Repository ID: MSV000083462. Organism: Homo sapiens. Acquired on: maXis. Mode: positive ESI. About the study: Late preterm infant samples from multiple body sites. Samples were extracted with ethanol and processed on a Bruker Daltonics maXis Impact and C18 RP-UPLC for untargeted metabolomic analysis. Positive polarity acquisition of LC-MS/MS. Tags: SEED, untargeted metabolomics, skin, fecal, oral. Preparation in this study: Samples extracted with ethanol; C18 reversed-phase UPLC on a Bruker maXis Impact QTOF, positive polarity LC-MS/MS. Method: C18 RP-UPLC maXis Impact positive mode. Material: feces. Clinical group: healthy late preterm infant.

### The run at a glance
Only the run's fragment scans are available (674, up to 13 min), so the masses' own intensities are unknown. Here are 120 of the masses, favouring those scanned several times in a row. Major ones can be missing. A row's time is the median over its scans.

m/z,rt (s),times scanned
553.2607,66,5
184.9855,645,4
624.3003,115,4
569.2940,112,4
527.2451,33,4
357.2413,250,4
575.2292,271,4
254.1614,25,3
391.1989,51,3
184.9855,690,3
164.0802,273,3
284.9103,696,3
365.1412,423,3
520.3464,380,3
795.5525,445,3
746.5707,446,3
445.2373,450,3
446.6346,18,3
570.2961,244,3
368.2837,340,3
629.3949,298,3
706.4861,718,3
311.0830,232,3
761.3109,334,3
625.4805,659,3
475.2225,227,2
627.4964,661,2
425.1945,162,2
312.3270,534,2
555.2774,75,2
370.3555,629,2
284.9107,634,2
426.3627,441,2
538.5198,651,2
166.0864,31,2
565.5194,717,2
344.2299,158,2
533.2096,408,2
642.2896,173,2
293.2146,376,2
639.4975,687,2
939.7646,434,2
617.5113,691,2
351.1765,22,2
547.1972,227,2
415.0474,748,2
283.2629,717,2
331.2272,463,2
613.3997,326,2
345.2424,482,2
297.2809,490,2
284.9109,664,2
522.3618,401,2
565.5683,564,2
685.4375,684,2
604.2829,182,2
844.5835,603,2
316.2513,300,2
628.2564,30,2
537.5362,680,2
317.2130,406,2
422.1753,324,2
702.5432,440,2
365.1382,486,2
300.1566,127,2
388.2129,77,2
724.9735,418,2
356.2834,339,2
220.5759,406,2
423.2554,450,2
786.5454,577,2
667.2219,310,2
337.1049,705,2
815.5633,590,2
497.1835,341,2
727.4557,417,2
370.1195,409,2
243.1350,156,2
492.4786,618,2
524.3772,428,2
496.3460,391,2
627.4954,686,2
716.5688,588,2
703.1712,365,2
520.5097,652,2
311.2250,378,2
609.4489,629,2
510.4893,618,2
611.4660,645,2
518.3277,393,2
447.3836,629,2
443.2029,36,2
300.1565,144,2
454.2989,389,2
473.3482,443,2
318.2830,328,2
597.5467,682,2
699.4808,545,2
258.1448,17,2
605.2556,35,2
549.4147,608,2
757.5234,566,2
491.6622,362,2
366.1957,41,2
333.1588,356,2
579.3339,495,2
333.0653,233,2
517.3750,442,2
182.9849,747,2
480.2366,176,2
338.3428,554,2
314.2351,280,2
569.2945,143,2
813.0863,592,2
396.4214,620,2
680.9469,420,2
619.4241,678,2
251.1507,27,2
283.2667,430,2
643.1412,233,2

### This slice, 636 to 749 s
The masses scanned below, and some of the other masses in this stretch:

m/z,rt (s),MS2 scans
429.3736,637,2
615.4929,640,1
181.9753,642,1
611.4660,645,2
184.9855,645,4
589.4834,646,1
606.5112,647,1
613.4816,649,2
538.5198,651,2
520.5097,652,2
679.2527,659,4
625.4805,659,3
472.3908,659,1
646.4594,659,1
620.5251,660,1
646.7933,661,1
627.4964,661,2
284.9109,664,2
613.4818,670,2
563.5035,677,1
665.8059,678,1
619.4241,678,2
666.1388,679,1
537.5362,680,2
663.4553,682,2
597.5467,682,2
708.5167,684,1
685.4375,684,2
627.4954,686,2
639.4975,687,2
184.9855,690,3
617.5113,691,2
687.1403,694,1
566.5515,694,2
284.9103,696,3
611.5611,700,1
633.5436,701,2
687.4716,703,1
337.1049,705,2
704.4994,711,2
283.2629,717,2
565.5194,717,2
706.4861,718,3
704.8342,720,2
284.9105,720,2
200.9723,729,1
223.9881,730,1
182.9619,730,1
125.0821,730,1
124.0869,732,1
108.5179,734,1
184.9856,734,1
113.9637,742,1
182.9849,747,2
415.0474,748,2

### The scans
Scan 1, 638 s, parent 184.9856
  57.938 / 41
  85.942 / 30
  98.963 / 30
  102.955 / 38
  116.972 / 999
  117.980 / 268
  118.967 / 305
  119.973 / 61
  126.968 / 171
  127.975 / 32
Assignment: Likely inorganic or metal-containing ion. Confidence 0.80.

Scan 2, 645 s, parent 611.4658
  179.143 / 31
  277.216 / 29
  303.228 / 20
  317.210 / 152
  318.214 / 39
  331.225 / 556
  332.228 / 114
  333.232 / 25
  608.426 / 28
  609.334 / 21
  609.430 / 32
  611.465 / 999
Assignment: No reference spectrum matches. Candidate ion formulas, none certain: C34H63N2O7+, score 0.09.

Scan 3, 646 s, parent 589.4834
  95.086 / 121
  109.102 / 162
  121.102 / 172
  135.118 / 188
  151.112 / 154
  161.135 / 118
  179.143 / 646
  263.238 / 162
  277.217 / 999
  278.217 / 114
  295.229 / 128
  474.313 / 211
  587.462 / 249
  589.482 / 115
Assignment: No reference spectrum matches. No formula scored well. By mass alone: 135.118 C10H15+, 121.102 C9H13+, 109.102 C8H13+, 95.086 C7H11+.

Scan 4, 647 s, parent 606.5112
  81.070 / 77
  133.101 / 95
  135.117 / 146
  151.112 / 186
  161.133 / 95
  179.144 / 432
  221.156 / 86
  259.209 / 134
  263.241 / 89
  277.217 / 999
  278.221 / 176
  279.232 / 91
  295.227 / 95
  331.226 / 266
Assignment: Ion formula probably C37H68NO5+. Confidence 0.54.
Peaks: 331.226: C21H31O3+; 295.227: C18H31O3+; 279.232: C18H31O2+; 277.217: C18H29O2+; 263.241: C18H31O+; 259.209: C18H27O+; 221.156: C14H21O2+; 179.144: C12H19O+; 161.133: C12H17+; 151.112: C10H15O+; 135.117: C10H15+; 133.101: C10H13+; 81.070: C6H9+

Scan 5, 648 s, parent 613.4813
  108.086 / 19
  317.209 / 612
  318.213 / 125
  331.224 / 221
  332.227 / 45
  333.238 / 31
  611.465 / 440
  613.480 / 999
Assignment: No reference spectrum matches. Candidate ion formulas, none certain: C34H65N2O7+, score 0.15.

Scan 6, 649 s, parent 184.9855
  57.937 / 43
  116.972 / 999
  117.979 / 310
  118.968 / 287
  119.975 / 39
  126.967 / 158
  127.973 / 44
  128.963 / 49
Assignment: Likely inorganic or metal-containing ion. Confidence 0.80.

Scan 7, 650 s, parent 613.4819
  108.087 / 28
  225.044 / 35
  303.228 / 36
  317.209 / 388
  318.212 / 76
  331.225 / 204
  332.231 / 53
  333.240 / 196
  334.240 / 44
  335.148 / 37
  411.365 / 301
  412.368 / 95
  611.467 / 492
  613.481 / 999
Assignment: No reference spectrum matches. Candidate ion formulas, none certain: C34H65N2O7+, score 0.14.

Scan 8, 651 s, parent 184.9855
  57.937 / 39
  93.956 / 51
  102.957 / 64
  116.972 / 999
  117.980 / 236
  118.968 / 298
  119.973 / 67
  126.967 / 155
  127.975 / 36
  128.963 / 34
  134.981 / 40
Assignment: Likely inorganic or metal-containing ion. Confidence 0.80.

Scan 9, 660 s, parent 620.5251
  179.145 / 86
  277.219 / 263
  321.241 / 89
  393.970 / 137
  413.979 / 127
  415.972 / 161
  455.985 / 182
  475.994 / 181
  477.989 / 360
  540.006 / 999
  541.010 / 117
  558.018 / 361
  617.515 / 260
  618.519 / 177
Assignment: Ion formula probably C38H70NO5+. Much of the strong signal is not assigned to this ion.

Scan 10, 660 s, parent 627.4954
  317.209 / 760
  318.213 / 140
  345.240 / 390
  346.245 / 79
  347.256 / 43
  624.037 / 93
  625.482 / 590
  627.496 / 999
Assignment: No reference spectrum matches. Candidate ion formulas, none certain: C35H67N2O7+, score 0.17.

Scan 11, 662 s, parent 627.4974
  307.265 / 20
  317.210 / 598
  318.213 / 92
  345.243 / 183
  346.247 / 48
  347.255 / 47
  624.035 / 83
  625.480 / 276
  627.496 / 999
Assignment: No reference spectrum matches. Candidate ion formulas, none certain: C35H67N2O7+, score 0.26.

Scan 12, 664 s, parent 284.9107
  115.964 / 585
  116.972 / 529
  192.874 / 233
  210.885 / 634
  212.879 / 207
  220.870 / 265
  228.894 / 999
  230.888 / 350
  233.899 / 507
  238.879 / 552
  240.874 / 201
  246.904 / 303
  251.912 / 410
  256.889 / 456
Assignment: Likely inorganic or metal-containing ion. Confidence 0.80.

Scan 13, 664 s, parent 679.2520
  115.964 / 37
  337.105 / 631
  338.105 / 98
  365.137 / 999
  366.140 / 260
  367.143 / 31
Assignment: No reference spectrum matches. Candidate ion formulas, none certain: C40H39O10+, score 0.11; C29H43O18+, score 0.09.

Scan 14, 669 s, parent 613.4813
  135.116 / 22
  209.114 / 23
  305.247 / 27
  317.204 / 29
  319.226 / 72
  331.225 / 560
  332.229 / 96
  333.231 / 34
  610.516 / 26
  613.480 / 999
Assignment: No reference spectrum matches. Candidate ion formulas, none certain: C34H65N2O7+, score 0.19.

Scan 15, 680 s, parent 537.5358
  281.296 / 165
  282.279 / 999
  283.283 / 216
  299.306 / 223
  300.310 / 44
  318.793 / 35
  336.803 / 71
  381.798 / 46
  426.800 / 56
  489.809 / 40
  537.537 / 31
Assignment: [M+H]+ of C34H68N2O2; a weak lead is N-[2-(hexadecanoylamino)ethyl]hexadecanamide, CCCCCCCCCCCCCCCC(=O)NCCNC(=O)CCCCCCCCCCCCCCC or something close to it. Confidence 0.53. Class: Fatty Acyls. This scan alone may not settle the call.
Peaks: 537.537: C34H69N2O2+ (precursor); 299.306: C18H39N2O+; 282.279: C18H36NO+; 281.296: C18H37N2+

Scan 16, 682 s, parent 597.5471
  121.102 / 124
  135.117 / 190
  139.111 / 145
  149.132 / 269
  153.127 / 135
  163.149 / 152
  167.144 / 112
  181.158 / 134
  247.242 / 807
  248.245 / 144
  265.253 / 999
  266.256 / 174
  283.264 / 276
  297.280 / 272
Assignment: Ion C37H73O5+, likely [M+H]+ of C37H72O5; structure open. Confidence 0.85. Class: Fatty Acyls.
Ranked candidates for C37H72O5 [M+H]+: 26% (18-methoxy-18-oxooctadecan-7-yl) 12-hydroxyoctadecanoate, CCCCCCC(O)CCCCCCCCCCC(=O)OC(CCCCCC)CCCCCCCCCCC(=O)OC; 74% something else
Peaks: 297.280: C19H37O2+; 283.264: C18H35O2+; 265.253: C18H33O+; 247.242: C18H31+; 181.158: C12H21O+; 167.144: C11H19O+; 163.149: C12H19+; 153.127: C10H17O+; 149.132: C11H17+; 139.111: C9H15O+; 135.117: C10H15+; 121.102: C9H13+

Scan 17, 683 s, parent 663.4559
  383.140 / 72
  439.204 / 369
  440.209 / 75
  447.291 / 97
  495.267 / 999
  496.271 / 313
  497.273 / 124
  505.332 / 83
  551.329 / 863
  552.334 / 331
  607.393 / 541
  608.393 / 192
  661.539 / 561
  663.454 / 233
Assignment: [M+H]+ of C42H63O4P; a weak lead is Tris(2,4-di-tert-butylphenyl)phosphate, CC(C)(C)c1ccc(OP(=O)(Oc2ccc(C(C)(C)C)cc2C(C)(C)C)Oc2ccc(C(C)(C)C)cc2C(C)(C)C)c(C(C)(C)C)c1 or something close to it. Confidence 0.66. Class: Organic phosphoric acids and derivatives.
Ranked candidates for C42H63O4P [M+H]+: 45% Tris(2,4-di-tert-butylphenyl)phosphate, CC(C)(C)c1ccc(OP(=O)(Oc2ccc(C(C)(C)C)cc2C(C)(C)C)Oc2ccc(C(C)(C)C)cc2C(C)(C)C)c(C(C)(C)C)c1; 10% tris(3,5-ditert-butylphenyl) phosphate, CC(C)(C)c1cc(OP(=O)(Oc2cc(C(C)(C)C)cc(C(C)(C)C)c2)Oc2cc(C(C)(C)C)cc(C(C)(C)C)c2)cc(C(C)(C)C)c1; 7% tris(3,4-ditert-butylphenyl) phosphate, CC(C)(C)c1ccc(OP(=O)(Oc2ccc(C(C)(C)C)c(C(C)(C)C)c2)Oc2ccc(C(C)(C)C)c(C(C)(C)C)c2)cc1C(C)(C)C; 5% tris(2,5-ditert-butylphenyl) phosphate, CC(C)(C)c1ccc(C(C)(C)C)c(OP(=O)(Oc2cc(C(C)(C)C)ccc2C(C)(C)C)Oc2cc(C(C)(C)C)ccc2C(C)(C)C)c1; 33% something else
Peaks: 607.393: C38H56O4P+ loss of C4H8; 551.329: C34H48O4P+ loss of C8H16; 495.267: C30H40O4P+ loss of C12H24; 439.204: C26H32O4P+; 383.140: C22H24O4P+

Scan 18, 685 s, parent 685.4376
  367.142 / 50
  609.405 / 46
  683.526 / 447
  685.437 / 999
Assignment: Comes out with scan 17, and the two masses fit one molecule, C42H63O4P, as [M+H]+ there and [M+Na]+ here. That would make the ion C42H63NaO4P+.

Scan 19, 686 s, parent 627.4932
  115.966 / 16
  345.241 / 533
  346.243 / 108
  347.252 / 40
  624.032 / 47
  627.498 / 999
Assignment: Ion C38H68NaO5+, likely [M+Na]+ of C38H68O5; structure open. Confidence 0.76.

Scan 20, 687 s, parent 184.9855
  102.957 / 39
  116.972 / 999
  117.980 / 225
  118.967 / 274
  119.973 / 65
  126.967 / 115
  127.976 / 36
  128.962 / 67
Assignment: Likely inorganic or metal-containing ion. Confidence 0.80.

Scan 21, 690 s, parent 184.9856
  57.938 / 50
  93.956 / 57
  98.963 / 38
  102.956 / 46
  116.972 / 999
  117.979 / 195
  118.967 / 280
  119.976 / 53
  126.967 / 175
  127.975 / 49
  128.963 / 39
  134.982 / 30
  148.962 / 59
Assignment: Likely inorganic or metal-containing ion. Confidence 0.80.

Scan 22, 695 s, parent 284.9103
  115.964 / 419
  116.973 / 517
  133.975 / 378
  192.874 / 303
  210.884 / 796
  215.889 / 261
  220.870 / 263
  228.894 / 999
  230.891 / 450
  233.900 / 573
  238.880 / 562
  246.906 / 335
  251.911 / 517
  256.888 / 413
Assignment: Likely inorganic or metal-containing ion. Confidence 0.80.

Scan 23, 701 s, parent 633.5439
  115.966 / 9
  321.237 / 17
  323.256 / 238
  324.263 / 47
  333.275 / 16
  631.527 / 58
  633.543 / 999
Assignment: Ion formula probably C40H73O5+. This scan alone may not settle the call. Confidence 0.74.
Peaks: 633.543: C40H73O5+ (precursor); 323.256: C20H35O3+

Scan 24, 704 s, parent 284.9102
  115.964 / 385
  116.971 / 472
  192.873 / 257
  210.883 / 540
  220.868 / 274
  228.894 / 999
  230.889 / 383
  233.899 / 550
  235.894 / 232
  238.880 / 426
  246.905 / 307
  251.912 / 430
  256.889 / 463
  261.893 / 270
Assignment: Likely inorganic or metal-containing ion. Confidence 0.80.

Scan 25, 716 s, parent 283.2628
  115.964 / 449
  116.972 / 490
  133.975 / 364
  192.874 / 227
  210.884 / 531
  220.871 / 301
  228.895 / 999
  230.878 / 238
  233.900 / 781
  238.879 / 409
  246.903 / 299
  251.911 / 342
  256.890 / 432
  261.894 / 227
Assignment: Likely inorganic or metal-containing ion. Confidence 0.80.

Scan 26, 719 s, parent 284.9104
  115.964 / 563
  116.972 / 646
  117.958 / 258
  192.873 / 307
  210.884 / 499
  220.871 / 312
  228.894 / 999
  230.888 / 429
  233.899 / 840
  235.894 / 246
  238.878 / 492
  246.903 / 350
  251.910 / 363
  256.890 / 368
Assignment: Likely inorganic or metal-containing ion. Confidence 0.80.

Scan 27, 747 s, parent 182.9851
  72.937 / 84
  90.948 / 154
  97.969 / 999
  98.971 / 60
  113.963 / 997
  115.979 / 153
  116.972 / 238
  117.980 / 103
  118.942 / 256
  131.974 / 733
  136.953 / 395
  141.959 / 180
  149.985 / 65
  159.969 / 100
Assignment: Likely inorganic or metal-containing ion. Confidence 0.80.

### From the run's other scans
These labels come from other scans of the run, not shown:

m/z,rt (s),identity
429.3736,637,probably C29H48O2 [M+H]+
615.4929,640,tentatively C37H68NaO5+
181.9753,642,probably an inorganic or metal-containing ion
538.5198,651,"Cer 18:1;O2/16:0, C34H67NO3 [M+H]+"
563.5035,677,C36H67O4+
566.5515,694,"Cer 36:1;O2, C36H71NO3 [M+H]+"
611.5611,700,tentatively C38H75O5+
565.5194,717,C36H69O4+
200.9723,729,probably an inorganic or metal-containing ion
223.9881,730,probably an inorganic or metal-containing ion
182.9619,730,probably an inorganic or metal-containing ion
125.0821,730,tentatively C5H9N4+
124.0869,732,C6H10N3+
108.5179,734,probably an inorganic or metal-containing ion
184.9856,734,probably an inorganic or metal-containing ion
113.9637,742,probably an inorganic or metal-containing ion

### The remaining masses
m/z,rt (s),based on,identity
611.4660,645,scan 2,not assigned
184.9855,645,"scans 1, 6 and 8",probably an inorganic or metal-containing ion
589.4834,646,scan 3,not assigned
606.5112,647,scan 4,tentatively C37H68NO5+
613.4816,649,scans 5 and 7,not assigned
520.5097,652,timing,probably [M+H-H2O]+ of the molecule that gives 538.5198 (Cer 18:1;O2/16:0)
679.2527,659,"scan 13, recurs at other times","not assigned (perhaps background, or a peak's tail)"
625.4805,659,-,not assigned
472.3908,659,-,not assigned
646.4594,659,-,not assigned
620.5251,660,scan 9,tentatively C38H70NO5+ (the spectrum may be mixed)
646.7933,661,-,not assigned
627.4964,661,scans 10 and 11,not assigned
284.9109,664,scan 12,probably an inorganic or metal-containing ion
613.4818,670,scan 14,not assigned
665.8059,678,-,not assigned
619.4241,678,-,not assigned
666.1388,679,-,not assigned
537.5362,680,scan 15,"tentatively N-[2-(hexadecanoylamino)ethyl]hexadecanamide or an isomer, C34H68N2O2 [M+H]+, usually a lab contaminant"
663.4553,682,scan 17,"tentatively Tris(2,4-di-tert-butylphenyl)phosphate or an isomer, C42H63O4P [M+H]+, usually a lab contaminant"
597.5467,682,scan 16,probably C37H72O5 [M+H]+
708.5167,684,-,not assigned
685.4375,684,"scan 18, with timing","probably [M+Na]+ of the molecule that gives 663.4553 (tentatively Tris(2,4-di-tert-butylphenyl)phosphate or an isomer), usually a lab contaminant"
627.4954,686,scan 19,probably C38H68O5 [M+Na]+
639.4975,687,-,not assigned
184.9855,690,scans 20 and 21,probably an inorganic or metal-containing ion
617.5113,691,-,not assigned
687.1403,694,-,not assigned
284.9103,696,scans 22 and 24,probably an inorganic or metal-containing ion
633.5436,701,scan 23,tentatively C40H73O5+
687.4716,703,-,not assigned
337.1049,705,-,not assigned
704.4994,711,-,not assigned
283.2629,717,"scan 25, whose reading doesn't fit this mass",not assigned
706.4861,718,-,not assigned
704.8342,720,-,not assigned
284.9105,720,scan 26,probably an inorganic or metal-containing ion
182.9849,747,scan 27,probably an inorganic or metal-containing ion
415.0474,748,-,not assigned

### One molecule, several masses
- At 651 s, 2 masses probably come from one molecule, Cer 18:1;O2/16:0 (C34H67NO3): 538.5198 [M+H]+ and 520.5097 [M+H-H2O]+.
- At 682 s, 2 masses probably come from one molecule, tentatively Tris(2,4-di-tert-butylphenyl)phosphate or an isomer (C42H63O4P), usually a lab contaminant: 663.4553 [M+H]+ and 685.4375 [M+Na]+.